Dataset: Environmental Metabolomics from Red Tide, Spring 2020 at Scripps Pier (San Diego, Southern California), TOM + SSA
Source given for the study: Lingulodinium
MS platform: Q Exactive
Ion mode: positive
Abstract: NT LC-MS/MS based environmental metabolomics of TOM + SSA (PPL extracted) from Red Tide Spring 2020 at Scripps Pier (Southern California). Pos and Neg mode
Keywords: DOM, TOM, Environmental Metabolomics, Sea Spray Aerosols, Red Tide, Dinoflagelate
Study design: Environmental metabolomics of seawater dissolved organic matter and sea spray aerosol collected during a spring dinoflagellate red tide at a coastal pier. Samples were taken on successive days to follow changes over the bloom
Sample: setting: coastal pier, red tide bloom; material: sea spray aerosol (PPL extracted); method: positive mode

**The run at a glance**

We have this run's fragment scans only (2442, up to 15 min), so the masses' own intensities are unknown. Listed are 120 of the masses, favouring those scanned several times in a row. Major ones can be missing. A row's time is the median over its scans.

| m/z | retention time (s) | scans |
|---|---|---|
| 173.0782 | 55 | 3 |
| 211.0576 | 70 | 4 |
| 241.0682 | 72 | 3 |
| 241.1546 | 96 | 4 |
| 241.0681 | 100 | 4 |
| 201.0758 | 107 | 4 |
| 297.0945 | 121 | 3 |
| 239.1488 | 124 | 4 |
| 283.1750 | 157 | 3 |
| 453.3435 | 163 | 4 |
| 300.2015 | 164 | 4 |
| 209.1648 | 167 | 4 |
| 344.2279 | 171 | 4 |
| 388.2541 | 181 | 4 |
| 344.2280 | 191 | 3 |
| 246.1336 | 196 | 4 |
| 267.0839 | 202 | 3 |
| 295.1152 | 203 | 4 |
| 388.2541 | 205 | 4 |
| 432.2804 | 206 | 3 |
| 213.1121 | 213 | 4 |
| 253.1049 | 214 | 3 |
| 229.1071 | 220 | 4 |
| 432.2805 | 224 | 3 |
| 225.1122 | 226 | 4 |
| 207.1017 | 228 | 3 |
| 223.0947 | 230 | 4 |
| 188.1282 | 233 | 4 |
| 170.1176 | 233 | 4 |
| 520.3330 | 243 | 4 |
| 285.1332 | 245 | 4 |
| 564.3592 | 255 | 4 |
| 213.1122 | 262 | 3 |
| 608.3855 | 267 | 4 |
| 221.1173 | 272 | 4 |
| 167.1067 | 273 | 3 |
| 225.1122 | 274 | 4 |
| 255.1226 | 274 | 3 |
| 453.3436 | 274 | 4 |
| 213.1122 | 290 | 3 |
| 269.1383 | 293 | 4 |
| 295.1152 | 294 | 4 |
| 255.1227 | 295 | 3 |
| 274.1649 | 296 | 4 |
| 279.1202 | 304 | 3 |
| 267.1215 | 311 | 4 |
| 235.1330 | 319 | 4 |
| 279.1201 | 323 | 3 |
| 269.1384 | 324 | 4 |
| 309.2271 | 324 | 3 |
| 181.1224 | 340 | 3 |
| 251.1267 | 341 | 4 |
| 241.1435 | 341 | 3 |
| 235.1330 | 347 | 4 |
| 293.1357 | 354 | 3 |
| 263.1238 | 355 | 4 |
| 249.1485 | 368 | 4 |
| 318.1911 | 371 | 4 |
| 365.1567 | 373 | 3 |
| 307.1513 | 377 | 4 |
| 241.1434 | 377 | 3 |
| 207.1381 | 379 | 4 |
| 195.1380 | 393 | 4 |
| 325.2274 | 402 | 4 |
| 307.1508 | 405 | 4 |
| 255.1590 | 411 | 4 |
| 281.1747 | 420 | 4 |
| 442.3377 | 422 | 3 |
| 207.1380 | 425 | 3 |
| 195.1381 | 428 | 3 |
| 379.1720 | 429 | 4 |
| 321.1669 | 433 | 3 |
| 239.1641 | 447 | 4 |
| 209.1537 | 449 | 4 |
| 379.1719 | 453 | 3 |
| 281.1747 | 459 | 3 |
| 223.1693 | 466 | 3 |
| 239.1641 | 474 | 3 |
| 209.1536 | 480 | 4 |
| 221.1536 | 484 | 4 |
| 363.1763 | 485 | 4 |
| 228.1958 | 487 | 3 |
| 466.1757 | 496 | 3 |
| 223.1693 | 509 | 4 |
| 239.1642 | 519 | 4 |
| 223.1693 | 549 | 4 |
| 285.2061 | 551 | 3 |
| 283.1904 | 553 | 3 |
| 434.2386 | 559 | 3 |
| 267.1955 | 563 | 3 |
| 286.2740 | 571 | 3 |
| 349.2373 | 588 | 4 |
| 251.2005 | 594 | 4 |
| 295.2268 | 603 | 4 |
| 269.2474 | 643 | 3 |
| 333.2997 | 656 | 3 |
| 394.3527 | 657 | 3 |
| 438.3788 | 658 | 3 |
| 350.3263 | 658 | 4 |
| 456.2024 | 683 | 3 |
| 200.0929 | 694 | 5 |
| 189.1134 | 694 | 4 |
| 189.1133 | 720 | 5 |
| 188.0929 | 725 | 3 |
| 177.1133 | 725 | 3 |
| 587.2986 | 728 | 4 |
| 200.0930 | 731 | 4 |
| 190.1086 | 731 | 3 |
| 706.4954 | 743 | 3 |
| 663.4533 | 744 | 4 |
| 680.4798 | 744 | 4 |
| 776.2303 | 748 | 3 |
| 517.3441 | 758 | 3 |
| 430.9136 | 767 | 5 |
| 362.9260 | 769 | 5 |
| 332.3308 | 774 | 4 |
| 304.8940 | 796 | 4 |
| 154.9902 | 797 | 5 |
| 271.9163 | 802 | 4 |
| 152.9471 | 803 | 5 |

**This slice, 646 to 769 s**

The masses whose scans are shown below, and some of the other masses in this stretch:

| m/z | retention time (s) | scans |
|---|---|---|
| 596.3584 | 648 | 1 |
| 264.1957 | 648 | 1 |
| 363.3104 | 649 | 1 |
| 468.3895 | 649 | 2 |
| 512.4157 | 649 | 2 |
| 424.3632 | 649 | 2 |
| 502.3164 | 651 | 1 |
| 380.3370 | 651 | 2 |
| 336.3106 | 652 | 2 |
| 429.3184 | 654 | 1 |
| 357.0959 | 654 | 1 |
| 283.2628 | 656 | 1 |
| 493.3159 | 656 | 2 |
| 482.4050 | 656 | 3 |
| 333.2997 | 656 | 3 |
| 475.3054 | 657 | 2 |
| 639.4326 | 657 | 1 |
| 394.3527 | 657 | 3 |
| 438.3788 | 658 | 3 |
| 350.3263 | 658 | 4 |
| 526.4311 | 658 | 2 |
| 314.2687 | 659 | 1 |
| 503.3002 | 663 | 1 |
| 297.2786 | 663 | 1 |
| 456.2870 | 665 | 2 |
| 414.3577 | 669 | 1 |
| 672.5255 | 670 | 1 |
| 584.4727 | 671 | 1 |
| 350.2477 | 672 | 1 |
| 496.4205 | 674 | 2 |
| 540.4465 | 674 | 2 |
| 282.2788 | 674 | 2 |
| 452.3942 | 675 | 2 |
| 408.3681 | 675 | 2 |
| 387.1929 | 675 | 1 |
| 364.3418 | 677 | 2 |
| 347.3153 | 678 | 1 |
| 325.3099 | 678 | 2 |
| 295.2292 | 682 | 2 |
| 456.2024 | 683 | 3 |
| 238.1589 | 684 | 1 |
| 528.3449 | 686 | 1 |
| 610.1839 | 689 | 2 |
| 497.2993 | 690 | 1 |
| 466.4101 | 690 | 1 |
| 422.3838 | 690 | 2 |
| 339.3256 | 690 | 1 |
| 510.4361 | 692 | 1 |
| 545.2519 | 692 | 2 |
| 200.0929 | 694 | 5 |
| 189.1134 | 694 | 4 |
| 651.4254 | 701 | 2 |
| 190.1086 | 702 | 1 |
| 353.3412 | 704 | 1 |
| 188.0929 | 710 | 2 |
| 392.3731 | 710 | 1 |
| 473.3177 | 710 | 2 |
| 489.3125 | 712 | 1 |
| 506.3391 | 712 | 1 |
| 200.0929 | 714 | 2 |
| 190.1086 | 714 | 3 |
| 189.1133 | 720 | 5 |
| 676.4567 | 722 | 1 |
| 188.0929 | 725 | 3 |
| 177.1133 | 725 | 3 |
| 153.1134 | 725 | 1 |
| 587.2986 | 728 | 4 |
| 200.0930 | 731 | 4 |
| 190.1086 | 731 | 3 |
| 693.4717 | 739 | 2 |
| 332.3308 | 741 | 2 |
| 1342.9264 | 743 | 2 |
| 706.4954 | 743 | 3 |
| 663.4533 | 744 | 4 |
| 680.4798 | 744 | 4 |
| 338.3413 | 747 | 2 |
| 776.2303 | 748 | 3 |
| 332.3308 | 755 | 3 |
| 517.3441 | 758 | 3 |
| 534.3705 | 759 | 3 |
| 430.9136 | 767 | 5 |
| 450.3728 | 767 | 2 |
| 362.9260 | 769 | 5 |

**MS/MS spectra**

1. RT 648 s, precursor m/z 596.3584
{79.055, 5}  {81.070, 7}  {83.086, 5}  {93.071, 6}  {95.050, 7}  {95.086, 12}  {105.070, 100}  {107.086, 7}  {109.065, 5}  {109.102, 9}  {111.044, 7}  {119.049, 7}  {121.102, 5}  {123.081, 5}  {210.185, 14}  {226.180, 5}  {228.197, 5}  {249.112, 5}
Tentative formulas, best first: C35H50NO7+ 0.83. If C35H50NO7+: fragment formulas: 249.112 C14H17O4+, 228.197 C13H26NO2+, 226.180 C13H24NO2+, 210.185 C13H24NO+, 119.049 C8H7O+, 111.044 C6H7O2+, 109.102 C8H13+, 109.065 C7H9O+, 107.086 C8H11+, 105.070 C8H9+, 95.086 C7H11+, 95.050 C6H7O+, 93.071 C7H9+, 83.086 C6H11+, 81.070 C6H9+, 79.055 C6H7+. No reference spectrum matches.

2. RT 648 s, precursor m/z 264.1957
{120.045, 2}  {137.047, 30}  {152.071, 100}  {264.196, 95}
Ion C16H26NO2+, likely [M+H]+ of C16H25NO2; structure open. Class: Benzene and substituted derivatives.
Peak formulas, by exact mass:
- 137.047 C7H7NO2+•
- 152.071 C8H10NO2+
- 264.196 precursor

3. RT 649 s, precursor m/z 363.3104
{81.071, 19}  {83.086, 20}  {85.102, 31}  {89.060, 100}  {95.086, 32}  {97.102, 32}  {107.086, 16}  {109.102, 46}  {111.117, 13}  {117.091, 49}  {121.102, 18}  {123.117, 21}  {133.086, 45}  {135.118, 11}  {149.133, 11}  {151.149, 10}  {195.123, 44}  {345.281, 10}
Ion C20H43O5+, likely [M+H]+ of C20H42O5; structure open. Class: Organooxygen compounds.
Peak formulas, by exact mass:
- 81.071 C6H9+
- 83.086 C6H11+
- 85.102 C6H13+
- 95.086 C7H11+
- 97.102 C7H13+
- 107.086 C8H11+
- 109.102 C8H13+
- 111.117 C8H15+
- 117.091 C6H13O2+
- 123.117 C9H15+
- 135.118 C10H15+
- 149.133 C11H17+
- 151.149 C11H19+
- 195.123 C8H19O5+

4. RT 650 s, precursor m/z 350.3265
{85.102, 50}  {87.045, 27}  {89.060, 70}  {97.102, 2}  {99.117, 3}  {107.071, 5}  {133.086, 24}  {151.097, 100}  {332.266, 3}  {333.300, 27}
Ion C19H44NO4+, likely [M+NH4]+ of C19H40O4; structure open. Class: Organooxygen compounds.
Chance of each structure for C19H40O4 [M+NH4]+:
- 0.46 2-[2-(2-tridecoxyethoxy)ethoxy]ethanol, CCCCCCCCCCCCCOCCOCCOCCO
- 0.05 2-[2-[2-(11-methyldodecoxy)ethoxy]ethoxy]ethanol, CC(C)CCCCCCCCCCOCCOCCOCCO
- 0.03 CCCCCCCCCCCCOCCCOCCOCCO (in silico)
- 0.46 other
Peak formulas, by exact mass:
- 85.102 C6H13+
- 87.045 C4H7O2+
- 107.071 C4H11O3+
- 151.097 C6H15O4+
- 333.300 C19H41O4+ loss of NH3

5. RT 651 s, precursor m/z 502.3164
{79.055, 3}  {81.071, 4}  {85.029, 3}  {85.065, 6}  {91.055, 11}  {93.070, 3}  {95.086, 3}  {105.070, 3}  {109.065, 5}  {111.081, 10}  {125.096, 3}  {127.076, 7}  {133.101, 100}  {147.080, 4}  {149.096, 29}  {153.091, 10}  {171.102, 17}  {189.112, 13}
C29H40O6, [M+NH4]+: c1cc(CCC)ccc1C1OC(CCC)C2OC(c3ccc(CCC)cc3)OC(C(O)CO)C2O1 or an isomer (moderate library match). (Benzene and substituted derivatives).
Peak formulas, by exact mass:
- 79.055 C6H7+
- 85.065 C5H9O+
- 91.055 C7H7+
- 105.070 C8H9+
- 109.065 C7H9O+
- 133.101 C10H13+
- 147.080 C10H11O+
- 149.096 C10H13O+
- 153.091 C9H13O2+
- 171.102 C9H15O3+
- 189.112 C9H17O4+

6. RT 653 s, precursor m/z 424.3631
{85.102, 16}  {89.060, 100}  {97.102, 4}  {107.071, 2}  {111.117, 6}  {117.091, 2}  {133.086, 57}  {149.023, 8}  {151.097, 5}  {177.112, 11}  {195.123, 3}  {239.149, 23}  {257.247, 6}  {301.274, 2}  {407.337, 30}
[M+NH4]+ of C22H46O6; probably Laureth-5, CCCCCCCCCCCCOCCOCCOCCOCCOCCO or a near isomer. Class: Organooxygen compounds.
Peak formulas, by exact mass:
- 85.102 C6H13+
- 111.117 C8H15+
- 151.097 C6H15O4+
- 239.149 C10H23O6+
- 407.337 C22H47O6+ loss of NH3

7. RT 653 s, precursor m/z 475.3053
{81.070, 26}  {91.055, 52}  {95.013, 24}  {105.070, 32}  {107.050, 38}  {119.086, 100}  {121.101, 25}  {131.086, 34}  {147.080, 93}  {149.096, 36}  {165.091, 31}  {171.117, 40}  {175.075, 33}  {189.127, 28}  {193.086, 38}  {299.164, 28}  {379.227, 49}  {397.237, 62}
Composition C28H43O6+; not identified further.
Peak formulas, by exact mass:
- 81.070 C6H9+
- 91.055 C7H7+
- 95.013 C5H3O2+
- 105.070 C8H9+
- 107.050 C7H7O+
- 119.086 C9H11+
- 131.086 C10H11+
- 147.080 C10H11O+
- 149.096 C10H13O+
- 165.091 C10H13O2+
- 171.117 C13H15+
- 175.075 C11H11O2+
- 189.127 C13H17O+
- 193.086 C11H13O3+
- 299.164 C19H23O3+
- 379.227 C25H31O3+
- 397.237 C25H33O4+

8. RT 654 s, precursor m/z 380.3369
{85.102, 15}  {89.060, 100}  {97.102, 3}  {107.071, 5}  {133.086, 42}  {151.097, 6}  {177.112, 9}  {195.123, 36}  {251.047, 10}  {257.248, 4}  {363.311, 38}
Comes out with scan 3, and together they fit one molecule, C20H42O5, as [M+H]+ there and [M+NH4]+ here. [M+NH4]+ of C20H42O5; probably 3,6,9,12-Tetraoxatetracosan-1-ol, CCCCCCCCCCCCOCCOCCOCCOCCO or a near isomer. Class: Organooxygen compounds.
Peak formulas, by exact mass:
- 85.102 C6H13+
- 107.071 C4H11O3+
- 151.097 C6H15O4+
- 195.123 C8H19O5+
- 363.311 C20H43O5+ loss of NH3

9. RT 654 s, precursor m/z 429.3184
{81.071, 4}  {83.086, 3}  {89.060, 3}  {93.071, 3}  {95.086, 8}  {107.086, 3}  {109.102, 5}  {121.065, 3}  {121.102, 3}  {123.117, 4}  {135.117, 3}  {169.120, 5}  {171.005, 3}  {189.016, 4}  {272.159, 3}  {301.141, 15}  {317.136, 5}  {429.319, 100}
Appears at about the same time as scan 6, and together they fit one molecule, C22H46O6, as [M+NH4]+ there and [M+Na]+ here. Going by this scan only: By mass alone: 135.117 C10H15+, 123.117 C9H15+, 121.065 C8H9O+, 109.102 C8H13+, 107.086 C8H11+, 95.086 C7H11+, 93.071 C7H9+, 89.060 C4H9O2+. No formula scored well. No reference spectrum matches.

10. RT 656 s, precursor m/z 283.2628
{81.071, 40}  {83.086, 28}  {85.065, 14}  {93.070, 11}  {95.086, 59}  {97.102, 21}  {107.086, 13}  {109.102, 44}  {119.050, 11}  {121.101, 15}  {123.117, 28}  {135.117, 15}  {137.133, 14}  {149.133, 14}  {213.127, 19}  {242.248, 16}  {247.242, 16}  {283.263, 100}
C18H34O2, [M+H]+: FA 18:1 or an isomer (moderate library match). Belongs to fatty acid.
Peak formulas, by exact mass:
- 81.071 C6H9+
- 83.086 C6H11+
- 85.065 C5H9O+
- 93.070 C7H9+
- 95.086 C7H11+
- 97.102 C7H13+
- 107.086 C8H11+
- 109.102 C8H13+
- 123.117 C9H15+
- 135.117 C10H15+
- 137.133 C10H17+
- 149.133 C11H17+
- 247.242 C18H31+ loss of 2 H2O
- 283.263 precursor

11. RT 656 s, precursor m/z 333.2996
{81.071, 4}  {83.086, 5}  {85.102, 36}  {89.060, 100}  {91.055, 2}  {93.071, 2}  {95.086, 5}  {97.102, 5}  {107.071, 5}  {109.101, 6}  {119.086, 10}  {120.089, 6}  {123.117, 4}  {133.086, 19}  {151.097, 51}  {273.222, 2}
Appears at about the same time as scan 4, and together they fit one molecule, C19H40O4, as [M+NH4]+ there and [M+H]+ here. Tentatively 2-[2-(2-tridecoxyethoxy)ethoxy]ethanol, CCCCCCCCCCCCCOCCOCCOCCO or a related isomer (C19H40O4, [M+H]+). Class: Organooxygen compounds.
Peak formulas, by exact mass:
- 83.086 C6H11+
- 85.102 C6H13+
- 95.086 C7H11+
- 97.102 C7H13+
- 107.071 C4H11O3+
- 109.101 C8H13+
- 119.086 C9H11+
- 151.097 C6H15O4+

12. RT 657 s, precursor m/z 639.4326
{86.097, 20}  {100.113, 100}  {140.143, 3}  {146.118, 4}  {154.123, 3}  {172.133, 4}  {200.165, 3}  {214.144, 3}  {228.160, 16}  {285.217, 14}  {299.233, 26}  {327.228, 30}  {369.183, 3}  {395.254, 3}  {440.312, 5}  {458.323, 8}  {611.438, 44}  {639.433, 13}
Ion C33H59N4O8+, likely [M+H]+ of C33H58N4O8; structure open. Class: Peptidomimetics.
Peak formulas, by exact mass:
- 86.097 C5H12N+
- 100.113 C6H14N+
- 146.118 C7H16NO2+
- 172.133 C9H18NO2+
- 228.160 C12H22NO3+
- 285.217 C15H29N2O3+
- 299.233 C16H31N2O3+
- 327.228 C17H31N2O4+
- 440.312 C23H42N3O5+
- 458.323 C23H44N3O6+
- 611.438 C32H59N4O7+ loss of CO
- 639.433 precursor

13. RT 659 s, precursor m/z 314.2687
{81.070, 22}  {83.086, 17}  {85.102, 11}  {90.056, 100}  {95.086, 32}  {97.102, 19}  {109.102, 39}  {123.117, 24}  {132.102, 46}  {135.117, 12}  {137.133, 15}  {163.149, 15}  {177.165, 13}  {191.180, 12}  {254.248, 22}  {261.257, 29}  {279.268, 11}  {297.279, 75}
[M+H]+ of C18H35NO3; probably 2-(pentadecanoylamino)propanoic acid, CCCCCCCCCCCCCCC(=O)NC(C)C(=O)O or a near isomer.
Chance of each structure for C18H35NO3 [M+H]+:
- 0.20 2-(pentadecanoylamino)propanoic acid, CCCCCCCCCCCCCCC(=O)NC(C)C(=O)O
- 0.80 other
Peak formulas, by exact mass:
- 81.070 C6H9+
- 83.086 C6H11+
- 85.102 C6H13+
- 90.056 C3H8NO2+
- 95.086 C7H11+
- 97.102 C7H13+
- 109.102 C8H13+
- 123.117 C9H15+
- 132.102 C6H14NO2+
- 135.117 C10H15+
- 137.133 C10H17+
- 163.149 C12H19+
- 254.248 C16H32NO+ loss of C2H4O2

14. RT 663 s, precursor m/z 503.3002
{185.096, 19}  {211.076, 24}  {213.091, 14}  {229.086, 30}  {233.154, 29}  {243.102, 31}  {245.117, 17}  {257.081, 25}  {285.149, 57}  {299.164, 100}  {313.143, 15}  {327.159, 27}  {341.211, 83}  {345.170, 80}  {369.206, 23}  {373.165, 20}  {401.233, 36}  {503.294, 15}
Composition C29H43O7+; not identified further.
Peak formulas, by exact mass:
- 185.096 C13H13O+
- 211.076 C14H11O2+
- 213.091 C14H13O2+
- 229.086 C14H13O3+
- 233.154 C15H21O2+
- 243.102 C15H15O3+
- 245.117 C15H17O3+
- 257.081 C15H13O4+
- 285.149 C18H21O3+
- 299.164 C19H23O3+
- 313.143 C19H21O4+
- 327.159 C20H23O4+
- 341.211 C22H29O3+
- 345.170 C20H25O5+
- 369.206 C23H29O4+
- 373.165 C21H25O6+
- 401.233 C24H33O5+

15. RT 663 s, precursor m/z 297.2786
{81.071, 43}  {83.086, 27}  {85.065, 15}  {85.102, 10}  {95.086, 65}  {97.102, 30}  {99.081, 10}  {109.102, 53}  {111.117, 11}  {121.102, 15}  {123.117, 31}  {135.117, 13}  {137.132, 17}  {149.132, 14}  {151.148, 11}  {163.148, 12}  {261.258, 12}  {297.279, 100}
Ion C19H37O2+, likely [M+H]+ of C19H36O2; structure open.
Peak formulas, by exact mass:
- 81.071 C6H9+
- 83.086 C6H11+
- 85.065 C5H9O+
- 85.102 C6H13+
- 95.086 C7H11+
- 97.102 C7H13+
- 99.081 C6H11O+
- 109.102 C8H13+
- 111.117 C8H15+
- 123.117 C9H15+
- 135.117 C10H15+
- 137.132 C10H17+
- 149.132 C11H17+
- 151.148 C11H19+
- 163.148 C12H19+
- 261.258 C19H33+ loss of 2 H2O
- 297.279 precursor

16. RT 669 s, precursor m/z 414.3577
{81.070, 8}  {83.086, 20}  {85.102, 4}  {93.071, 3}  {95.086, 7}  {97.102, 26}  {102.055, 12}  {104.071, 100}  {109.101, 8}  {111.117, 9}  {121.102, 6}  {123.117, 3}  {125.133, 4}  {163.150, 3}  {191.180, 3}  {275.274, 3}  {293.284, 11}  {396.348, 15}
Composition C24H48NO4+; not identified further. Class: Carboxylic acids and derivatives.
Peak formulas, by exact mass:
- 81.070 C6H9+
- 83.086 C6H11+
- 85.102 C6H13+
- 95.086 C7H11+
- 97.102 C7H13+
- 102.055 C4H8NO2+
- 104.071 C4H10NO2+
- 109.101 C8H13+
- 111.117 C8H15+
- 125.133 C9H17+
- 293.284 C20H37O+
- 396.348 C24H46NO3+ loss of H2O

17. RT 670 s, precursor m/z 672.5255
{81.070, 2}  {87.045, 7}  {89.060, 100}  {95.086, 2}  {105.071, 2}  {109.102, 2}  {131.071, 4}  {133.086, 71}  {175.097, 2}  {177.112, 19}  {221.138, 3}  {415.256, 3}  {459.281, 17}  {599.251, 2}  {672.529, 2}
Ion C34H74NO11+, likely [M+NH4]+ of C34H70O11; structure open. Class: Organooxygen compounds.
Chance of each structure for C34H70O11 [M+NH4]+:
- 0.28 CCCCCCCCCCCCCCOCCOCCOCCOCCOCCOCCOCCOCCOCCOCCO
- 0.05 CCCCCCCCCCCCC(C)OCCOCCOCCOCCOCCOCCOCCOCCOCCOCCO (in silico)
- 0.67 other
Peak formulas, by exact mass:
- 87.045 C4H7O2+
- 89.060 C4H9O2+
- 133.086 C6H13O3+
- 177.112 C8H17O4+
- 459.281 C20H43O11+
- 672.529 precursor

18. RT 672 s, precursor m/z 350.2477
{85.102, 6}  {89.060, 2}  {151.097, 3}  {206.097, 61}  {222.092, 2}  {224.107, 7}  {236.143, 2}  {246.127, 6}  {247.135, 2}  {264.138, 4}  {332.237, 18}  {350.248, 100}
Composition C24H32NO+; not identified further.
Peak formulas, by exact mass:
- 85.102 C6H13+
- 206.097 C15H12N+
- 224.107 C15H14NO+
- 264.138 C18H18NO+ loss of C6H14
- 332.237 C24H30N+ loss of H2O
- 350.248 precursor

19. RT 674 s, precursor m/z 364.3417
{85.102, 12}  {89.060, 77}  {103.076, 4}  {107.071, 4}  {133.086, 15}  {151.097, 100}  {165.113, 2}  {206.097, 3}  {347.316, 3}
Tentatively 2-[2-(2-tetradecoxyethoxy)ethoxy]ethanol, CCCCCCCCCCCCCCOCCOCCOCCO or a related isomer (C20H42O4, [M+NH4]+). Class: Organooxygen compounds.
Peak formulas, by exact mass:
- 85.102 C6H13+
- 103.076 C5H11O2+
- 107.071 C4H11O3+
- 151.097 C6H15O4+

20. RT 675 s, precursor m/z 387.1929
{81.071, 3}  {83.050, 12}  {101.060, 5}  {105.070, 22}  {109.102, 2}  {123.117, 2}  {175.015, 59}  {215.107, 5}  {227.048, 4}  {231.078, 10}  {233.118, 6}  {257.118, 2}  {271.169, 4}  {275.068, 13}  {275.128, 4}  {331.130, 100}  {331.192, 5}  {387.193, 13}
Neutral losses: C4H8 to 331.130. By mass alone: 105.070 C8H9+, 83.050 C5H7O+. Tentative formulas, best first: C24H28NaO3+ 0.14. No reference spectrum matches.

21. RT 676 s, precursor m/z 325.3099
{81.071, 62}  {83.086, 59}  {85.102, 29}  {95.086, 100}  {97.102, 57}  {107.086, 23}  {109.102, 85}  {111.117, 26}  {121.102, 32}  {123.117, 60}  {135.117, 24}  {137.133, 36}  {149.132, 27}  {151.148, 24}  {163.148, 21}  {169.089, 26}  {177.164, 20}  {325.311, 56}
Ion C21H41O2+, likely [M+H]+ of C21H40O2; structure open.
Peak formulas, by exact mass:
- 81.071 C6H9+
- 83.086 C6H11+
- 85.102 C6H13+
- 95.086 C7H11+
- 97.102 C7H13+
- 107.086 C8H11+
- 109.102 C8H13+
- 111.117 C8H15+
- 123.117 C9H15+
- 135.117 C10H15+
- 137.133 C10H17+
- 149.132 C11H17+
- 151.148 C11H19+
- 163.148 C12H19+
- 177.164 C13H21+
- 325.311 precursor

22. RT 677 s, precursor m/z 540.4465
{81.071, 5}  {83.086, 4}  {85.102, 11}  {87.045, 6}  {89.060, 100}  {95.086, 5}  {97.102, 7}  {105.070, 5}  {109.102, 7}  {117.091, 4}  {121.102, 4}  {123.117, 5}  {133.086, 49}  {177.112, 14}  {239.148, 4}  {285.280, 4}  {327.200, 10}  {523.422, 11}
Ion C28H62NO8+, likely [M+NH4]+ of C28H58O8; structure open. Class: Organooxygen compounds.
Chance of each structure for C28H58O8 [M+NH4]+:
- 0.52 CCCCCCCCCCCCCCOCCOCCOCCOCCOCCOCCOCCO
- 0.48 other
Peak formulas, by exact mass:
- 81.071 C6H9+
- 83.086 C6H11+
- 85.102 C6H13+
- 87.045 C4H7O2+
- 95.086 C7H11+
- 97.102 C7H13+
- 105.070 C8H9+
- 109.102 C8H13+
- 117.091 C6H13O2+
- 123.117 C9H15+
- 285.280 C18H37O2+
- 523.422 C28H59O8+ loss of NH3

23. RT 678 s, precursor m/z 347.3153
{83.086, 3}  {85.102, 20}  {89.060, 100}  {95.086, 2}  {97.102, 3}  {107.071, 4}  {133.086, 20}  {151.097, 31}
Elutes with scan 19, and the two masses fit one molecule, C20H42O4, as [M+NH4]+ there and [M+H]+ here. That would make the ion C20H43O4+.
Peak formulas, by exact mass:
- 85.102 C6H13+
- 107.071 C4H11O3+
- 151.097 C6H15O4+

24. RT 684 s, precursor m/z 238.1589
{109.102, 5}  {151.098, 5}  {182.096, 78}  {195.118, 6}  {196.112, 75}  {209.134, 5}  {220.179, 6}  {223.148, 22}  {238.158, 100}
Composition C17H20N+; not identified further.
Peak formulas, by exact mass:
- 109.102 C8H13+
- 182.096 C13H12N+ loss of C4H8
- 196.112 C14H14N+ loss of C3H6
- 209.134 C16H17+ loss of CH3N
- 238.158 precursor

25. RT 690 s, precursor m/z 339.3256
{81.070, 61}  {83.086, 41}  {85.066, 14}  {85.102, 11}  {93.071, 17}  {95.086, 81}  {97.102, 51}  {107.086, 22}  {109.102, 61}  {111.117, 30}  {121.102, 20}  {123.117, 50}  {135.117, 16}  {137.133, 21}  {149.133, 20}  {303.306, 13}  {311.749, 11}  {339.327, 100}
Ion C22H43O2+, likely [M+H]+ of C22H42O2; structure open.
Peak formulas, by exact mass:
- 81.070 C6H9+
- 83.086 C6H11+
- 85.066 C5H9O+
- 85.102 C6H13+
- 93.071 C7H9+
- 95.086 C7H11+
- 97.102 C7H13+
- 107.086 C8H11+
- 109.102 C8H13+
- 111.117 C8H15+
- 123.117 C9H15+
- 135.117 C10H15+
- 137.133 C10H17+
- 149.133 C11H17+
- 303.306 C22H39+ loss of 2 H2O
- 339.327 precursor

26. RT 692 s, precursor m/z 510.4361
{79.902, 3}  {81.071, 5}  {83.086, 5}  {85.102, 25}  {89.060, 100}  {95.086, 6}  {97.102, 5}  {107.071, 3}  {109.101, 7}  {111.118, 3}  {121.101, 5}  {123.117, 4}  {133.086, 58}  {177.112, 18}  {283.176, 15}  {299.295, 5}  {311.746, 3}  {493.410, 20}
Ion C27H60NO7+, likely [M+NH4]+ of C27H56O7; structure open. Class: Organooxygen compounds.
Chance of each structure for C27H56O7 [M+NH4]+:
- 0.50 CCCCCCCCCCCCCCCOCCOCCOCCOCCOCCOCCO
- 0.50 other
Peak formulas, by exact mass:
- 81.071 C6H9+
- 83.086 C6H11+
- 85.102 C6H13+
- 95.086 C7H11+
- 97.102 C7H13+
- 109.101 C8H13+
- 283.176 C12H27O7+
- 493.410 C27H57O7+ loss of NH3

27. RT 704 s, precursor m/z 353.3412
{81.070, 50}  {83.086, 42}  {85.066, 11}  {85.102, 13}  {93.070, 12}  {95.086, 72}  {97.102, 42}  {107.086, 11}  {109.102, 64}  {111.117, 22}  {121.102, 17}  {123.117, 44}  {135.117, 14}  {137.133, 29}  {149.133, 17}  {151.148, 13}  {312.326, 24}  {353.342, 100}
Ion C23H45O2+, likely [M+H]+ of C23H44O2; structure open.
Peak formulas, by exact mass:
- 81.070 C6H9+
- 83.086 C6H11+
- 85.066 C5H9O+
- 85.102 C6H13+
- 93.070 C7H9+
- 95.086 C7H11+
- 97.102 C7H13+
- 107.086 C8H11+
- 109.102 C8H13+
- 111.117 C8H15+
- 123.117 C9H15+
- 135.117 C10H15+
- 137.133 C10H17+
- 149.133 C11H17+
- 151.148 C11H19+
- 353.342 precursor

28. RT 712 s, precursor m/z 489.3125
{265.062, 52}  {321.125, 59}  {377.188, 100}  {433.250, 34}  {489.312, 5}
Ion C29H46O4P+, likely [M+H]+ of C29H45O4P; structure open. Class: Organic phosphoric acids and derivatives.
Peak formulas, by exact mass:
- 265.062 C13H14O4P+
- 321.125 C17H22O4P+
- 377.188 C21H30O4P+
- 433.250 C25H38O4P+ loss of C4H8
- 489.312 precursor

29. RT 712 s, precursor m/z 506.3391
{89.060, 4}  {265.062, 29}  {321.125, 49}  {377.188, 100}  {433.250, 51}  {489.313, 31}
Appears at about the same time as scan 28, and together they fit one molecule, C29H45O4P, as [M+H]+ there and [M+NH4]+ here. Tentatively bis(2,4-ditert-butylphenyl) methyl phosphate, COP(=O)(Oc1ccc(C(C)(C)C)cc1C(C)(C)C)Oc1ccc(C(C)(C)C)cc1C(C)(C)C (C29H45O4P, [M+NH4]+).
Chance of each structure for C29H45O4P [M+NH4]+:
- 0.64 bis(2,4-ditert-butylphenyl) methyl phosphate, COP(=O)(Oc1ccc(C(C)(C)C)cc1C(C)(C)C)Oc1ccc(C(C)(C)C)cc1C(C)(C)C
- 0.36 other
Peak formulas, by exact mass:
- 265.062 C13H14O4P+
- 321.125 C17H22O4P+
- 377.188 C21H30O4P+
- 433.250 C25H38O4P+ loss of C4H11N
- 489.313 C29H46O4P+ loss of NH3

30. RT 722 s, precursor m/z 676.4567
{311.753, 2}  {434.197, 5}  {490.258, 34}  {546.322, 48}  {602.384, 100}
Tentative formulas, best first: C42H62NO6+ 0.63. If C42H62NO6+: peaks explained: 602.384 C38H52NO5+, 546.322 C34H44NO5+, 490.258 C30H36NO5+, 434.197 C26H28NO5+. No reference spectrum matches.

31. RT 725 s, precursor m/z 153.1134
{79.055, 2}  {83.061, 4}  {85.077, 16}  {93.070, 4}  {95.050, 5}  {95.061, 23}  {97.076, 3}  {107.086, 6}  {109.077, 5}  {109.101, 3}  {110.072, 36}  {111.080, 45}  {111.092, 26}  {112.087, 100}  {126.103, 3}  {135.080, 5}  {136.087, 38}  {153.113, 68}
Composition C7H13N4+; not identified further.
Peak formulas, by exact mass:
- 85.077 C4H9N2+ loss of C3H4N2
- 95.061 C5H7N2+ loss of C2H6N2
- 109.077 C6H9N2+ loss of CH4N2
- 110.072 C5H8N3+ loss of C2H5N
- 111.092 C6H11N2+ loss of CH2N2
- 112.087 C5H10N3+ loss of C2H3N
- 136.087 C7H10N3+ loss of NH3
- 153.113 precursor

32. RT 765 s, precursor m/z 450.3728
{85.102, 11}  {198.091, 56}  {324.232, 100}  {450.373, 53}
Best ion formula, uncertain: C31H48NO+.
Chance of each structure for C31H47NO [M+H]+:
- 0.04 1-(4-nonoxyphenyl)-N-(4-nonylphenyl)methanimine, CCCCCCCCCOc1ccc(C=Nc2ccc(CCCCCCCCC)cc2)cc1
- 0.03 CC(C)CC(C)CC(C)c1ccc2c(c1)COc1cc(C(C)CC(C)CC(C)C)ccc1N2
- 0.03 CCCCCCC(C)(C)c1ccc(N(C=O)c2ccc(C(C)(C)CCCCCC)cc2)cc1 (in silico)
- 0.90 other
Peak formulas, by exact mass:
- 85.102 C6H13+
- 198.091 C13H12NO+
- 324.232 C22H30NO+
- 450.373 precursor

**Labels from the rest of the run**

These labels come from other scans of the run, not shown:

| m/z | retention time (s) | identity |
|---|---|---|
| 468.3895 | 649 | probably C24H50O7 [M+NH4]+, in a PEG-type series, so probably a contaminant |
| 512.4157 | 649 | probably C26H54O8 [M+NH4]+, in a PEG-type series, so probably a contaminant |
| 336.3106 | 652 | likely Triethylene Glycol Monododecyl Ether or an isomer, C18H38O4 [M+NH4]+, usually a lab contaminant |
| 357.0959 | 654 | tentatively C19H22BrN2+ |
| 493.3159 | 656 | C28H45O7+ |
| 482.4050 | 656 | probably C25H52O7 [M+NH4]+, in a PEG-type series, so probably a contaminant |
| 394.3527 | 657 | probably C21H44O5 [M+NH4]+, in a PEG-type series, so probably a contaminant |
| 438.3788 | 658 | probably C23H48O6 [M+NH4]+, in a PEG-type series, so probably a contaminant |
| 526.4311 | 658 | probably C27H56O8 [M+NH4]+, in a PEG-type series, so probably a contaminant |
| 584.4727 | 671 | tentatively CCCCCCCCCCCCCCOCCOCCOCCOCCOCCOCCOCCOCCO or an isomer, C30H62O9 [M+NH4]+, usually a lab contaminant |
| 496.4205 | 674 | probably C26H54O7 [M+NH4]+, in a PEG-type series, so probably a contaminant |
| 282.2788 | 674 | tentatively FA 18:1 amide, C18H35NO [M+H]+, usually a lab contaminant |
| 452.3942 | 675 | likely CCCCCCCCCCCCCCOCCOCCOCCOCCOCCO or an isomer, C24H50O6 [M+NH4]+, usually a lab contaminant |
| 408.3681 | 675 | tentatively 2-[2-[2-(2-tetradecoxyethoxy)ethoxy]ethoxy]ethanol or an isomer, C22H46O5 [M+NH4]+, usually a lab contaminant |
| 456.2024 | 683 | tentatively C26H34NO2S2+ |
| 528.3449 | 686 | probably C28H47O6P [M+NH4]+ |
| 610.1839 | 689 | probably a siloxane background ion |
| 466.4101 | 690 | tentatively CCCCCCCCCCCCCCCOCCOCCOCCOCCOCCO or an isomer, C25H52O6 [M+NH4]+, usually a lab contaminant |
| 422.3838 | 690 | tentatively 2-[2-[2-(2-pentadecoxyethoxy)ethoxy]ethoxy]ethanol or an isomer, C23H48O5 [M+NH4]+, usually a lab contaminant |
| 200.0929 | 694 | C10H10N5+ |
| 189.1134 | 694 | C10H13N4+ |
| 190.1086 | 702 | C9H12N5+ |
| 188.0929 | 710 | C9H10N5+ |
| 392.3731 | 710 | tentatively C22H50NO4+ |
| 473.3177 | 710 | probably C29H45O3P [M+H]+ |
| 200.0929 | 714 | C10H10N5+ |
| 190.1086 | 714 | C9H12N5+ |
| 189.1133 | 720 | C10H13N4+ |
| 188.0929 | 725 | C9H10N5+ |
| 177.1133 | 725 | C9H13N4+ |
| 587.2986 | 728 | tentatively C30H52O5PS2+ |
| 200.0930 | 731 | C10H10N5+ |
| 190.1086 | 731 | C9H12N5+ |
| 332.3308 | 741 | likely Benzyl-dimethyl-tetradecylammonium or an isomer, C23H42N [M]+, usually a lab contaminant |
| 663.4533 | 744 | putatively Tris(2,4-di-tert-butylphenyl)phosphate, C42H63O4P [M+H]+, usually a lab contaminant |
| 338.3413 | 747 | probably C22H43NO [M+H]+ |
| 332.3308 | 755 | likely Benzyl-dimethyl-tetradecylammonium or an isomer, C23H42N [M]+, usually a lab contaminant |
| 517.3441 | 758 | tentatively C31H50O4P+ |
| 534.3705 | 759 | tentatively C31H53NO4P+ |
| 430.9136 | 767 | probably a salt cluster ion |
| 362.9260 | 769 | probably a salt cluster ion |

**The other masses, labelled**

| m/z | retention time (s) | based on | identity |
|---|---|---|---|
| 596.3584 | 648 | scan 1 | unlabelled |
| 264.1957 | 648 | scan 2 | probably C16H25NO2 [M+H]+ |
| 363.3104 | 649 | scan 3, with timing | probably [M+H]+ of the molecule that gives 380.3370 (likely 3,6,9,12-Tetraoxatetracosan-1-ol or an isomer), usually a lab contaminant |
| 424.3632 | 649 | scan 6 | likely Laureth-5 or an isomer, C22H46O6 [M+NH4]+, usually a lab contaminant |
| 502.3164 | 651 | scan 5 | tentatively CCCc1ccc(C2OC(C(O)CO)C3OC(c4ccc(CCC)cc4)OC(CCC)C3O2)cc1 or an isomer, C29H40O6 [M+NH4]+ |
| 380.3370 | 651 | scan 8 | likely 3,6,9,12-Tetraoxatetracosan-1-ol or an isomer, C20H42O5 [M+NH4]+, usually a lab contaminant |
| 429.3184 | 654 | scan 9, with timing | probably [M+Na]+ of the molecule that gives 424.3632 (likely Laureth-5 or an isomer), usually a lab contaminant |
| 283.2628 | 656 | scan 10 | tentatively FA 18:1 or an isomer, C18H34O2 [M+H]+ |
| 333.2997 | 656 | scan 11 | tentatively 2-[2-(2-tridecoxyethoxy)ethoxy]ethanol or an isomer, C19H40O4 [M+H]+, usually a lab contaminant |
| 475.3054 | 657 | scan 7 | C28H43O6+ |
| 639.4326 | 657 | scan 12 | probably C33H58N4O8 [M+H]+ |
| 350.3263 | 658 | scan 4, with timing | probably [M+NH4]+ of the molecule that gives 333.2997 (tentatively 2-[2-(2-tridecoxyethoxy)ethoxy]ethanol or an isomer), usually a lab contaminant |
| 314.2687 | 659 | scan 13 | likely 2-(pentadecanoylamino)propanoic acid or an isomer, C18H35NO3 [M+H]+ |
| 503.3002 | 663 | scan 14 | C29H43O7+ |
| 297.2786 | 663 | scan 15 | probably C19H36O2 [M+H]+ |
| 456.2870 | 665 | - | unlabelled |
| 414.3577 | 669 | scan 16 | C24H48NO4+ |
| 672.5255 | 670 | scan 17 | probably C34H70O11 [M+NH4]+, in a PEG-type series, so probably a contaminant |
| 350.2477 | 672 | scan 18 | C24H32NO+ |
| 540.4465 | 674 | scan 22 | probably C28H58O8 [M+NH4]+, in a PEG-type series, so probably a contaminant |
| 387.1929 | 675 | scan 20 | unlabelled |
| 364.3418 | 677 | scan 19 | tentatively 2-[2-(2-tetradecoxyethoxy)ethoxy]ethanol or an isomer, C20H42O4 [M+NH4]+, usually a lab contaminant |
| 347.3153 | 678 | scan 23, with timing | probably [M+H]+ of the molecule that gives 364.3418 (tentatively 2-[2-(2-tetradecoxyethoxy)ethoxy]ethanol or an isomer), usually a lab contaminant |
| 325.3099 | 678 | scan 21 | probably C21H40O2 [M+H]+ |
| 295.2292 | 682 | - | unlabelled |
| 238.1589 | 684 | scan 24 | C17H20N+ |
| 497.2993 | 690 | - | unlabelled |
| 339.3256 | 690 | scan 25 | probably C22H42O2 [M+H]+ |
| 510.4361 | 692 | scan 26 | probably C27H56O7 [M+NH4]+ |
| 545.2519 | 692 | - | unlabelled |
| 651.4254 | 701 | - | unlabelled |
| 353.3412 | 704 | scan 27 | probably C23H44O2 [M+H]+ |
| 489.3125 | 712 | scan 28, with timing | probably [M+H]+ of the molecule that gives 506.3391 (tentatively bis(2,4-ditert-butylphenyl) methyl phosphate), usually a lab contaminant |
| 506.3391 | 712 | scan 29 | tentatively bis(2,4-ditert-butylphenyl) methyl phosphate, C29H45O4P [M+NH4]+, usually a lab contaminant |
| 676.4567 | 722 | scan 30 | unlabelled |
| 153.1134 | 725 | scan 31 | C7H13N4+ |
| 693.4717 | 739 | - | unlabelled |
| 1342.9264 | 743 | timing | probably [2M+NH4]+ of the molecule that gives 663.4533 (putatively Tris(2,4-di-tert-butylphenyl)phosphate), usually a lab contaminant |
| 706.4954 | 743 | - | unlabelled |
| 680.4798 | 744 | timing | probably [M+NH4]+ of the molecule that gives 663.4533 (putatively Tris(2,4-di-tert-butylphenyl)phosphate), usually a lab contaminant |
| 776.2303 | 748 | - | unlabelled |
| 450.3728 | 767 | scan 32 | tentatively C31H48NO+ |

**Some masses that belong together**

- At 649 s, 2 masses probably come from one molecule, likely Laureth-5 or an isomer (C22H46O6), usually a lab contaminant: 424.3632 [M+NH4]+ and 429.3184 [M+Na]+.
- At 651 s, 2 masses probably come from one molecule, likely 3,6,9,12-Tetraoxatetracosan-1-ol or an isomer (C20H42O5), usually a lab contaminant: 380.3370 [M+NH4]+ and 363.3104 [M+H]+.
- At 656 s, 2 masses probably come from one molecule, tentatively 2-[2-(2-tridecoxyethoxy)ethoxy]ethanol or an isomer (C19H40O4), usually a lab contaminant: 333.2997 [M+H]+ and 350.3263 [M+NH4]+.
- At 677 s, 2 masses probably come from one molecule, tentatively 2-[2-(2-tetradecoxyethoxy)ethoxy]ethanol or an isomer (C20H42O4), usually a lab contaminant: 364.3418 [M+NH4]+ and 347.3153 [M+H]+.
- At 712 s, 2 masses probably come from one molecule, tentatively bis(2,4-ditert-butylphenyl) methyl phosphate (C29H45O4P), usually a lab contaminant: 506.3391 [M+NH4]+ and 489.3125 [M+H]+.
- At 744 s, 3 masses probably come from one molecule, putatively Tris(2,4-di-tert-butylphenyl)phosphate (C42H63O4P), usually a lab contaminant: 663.4533 [M+H]+, 680.4798 [M+NH4]+ and 1342.9264 [2M+NH4]+.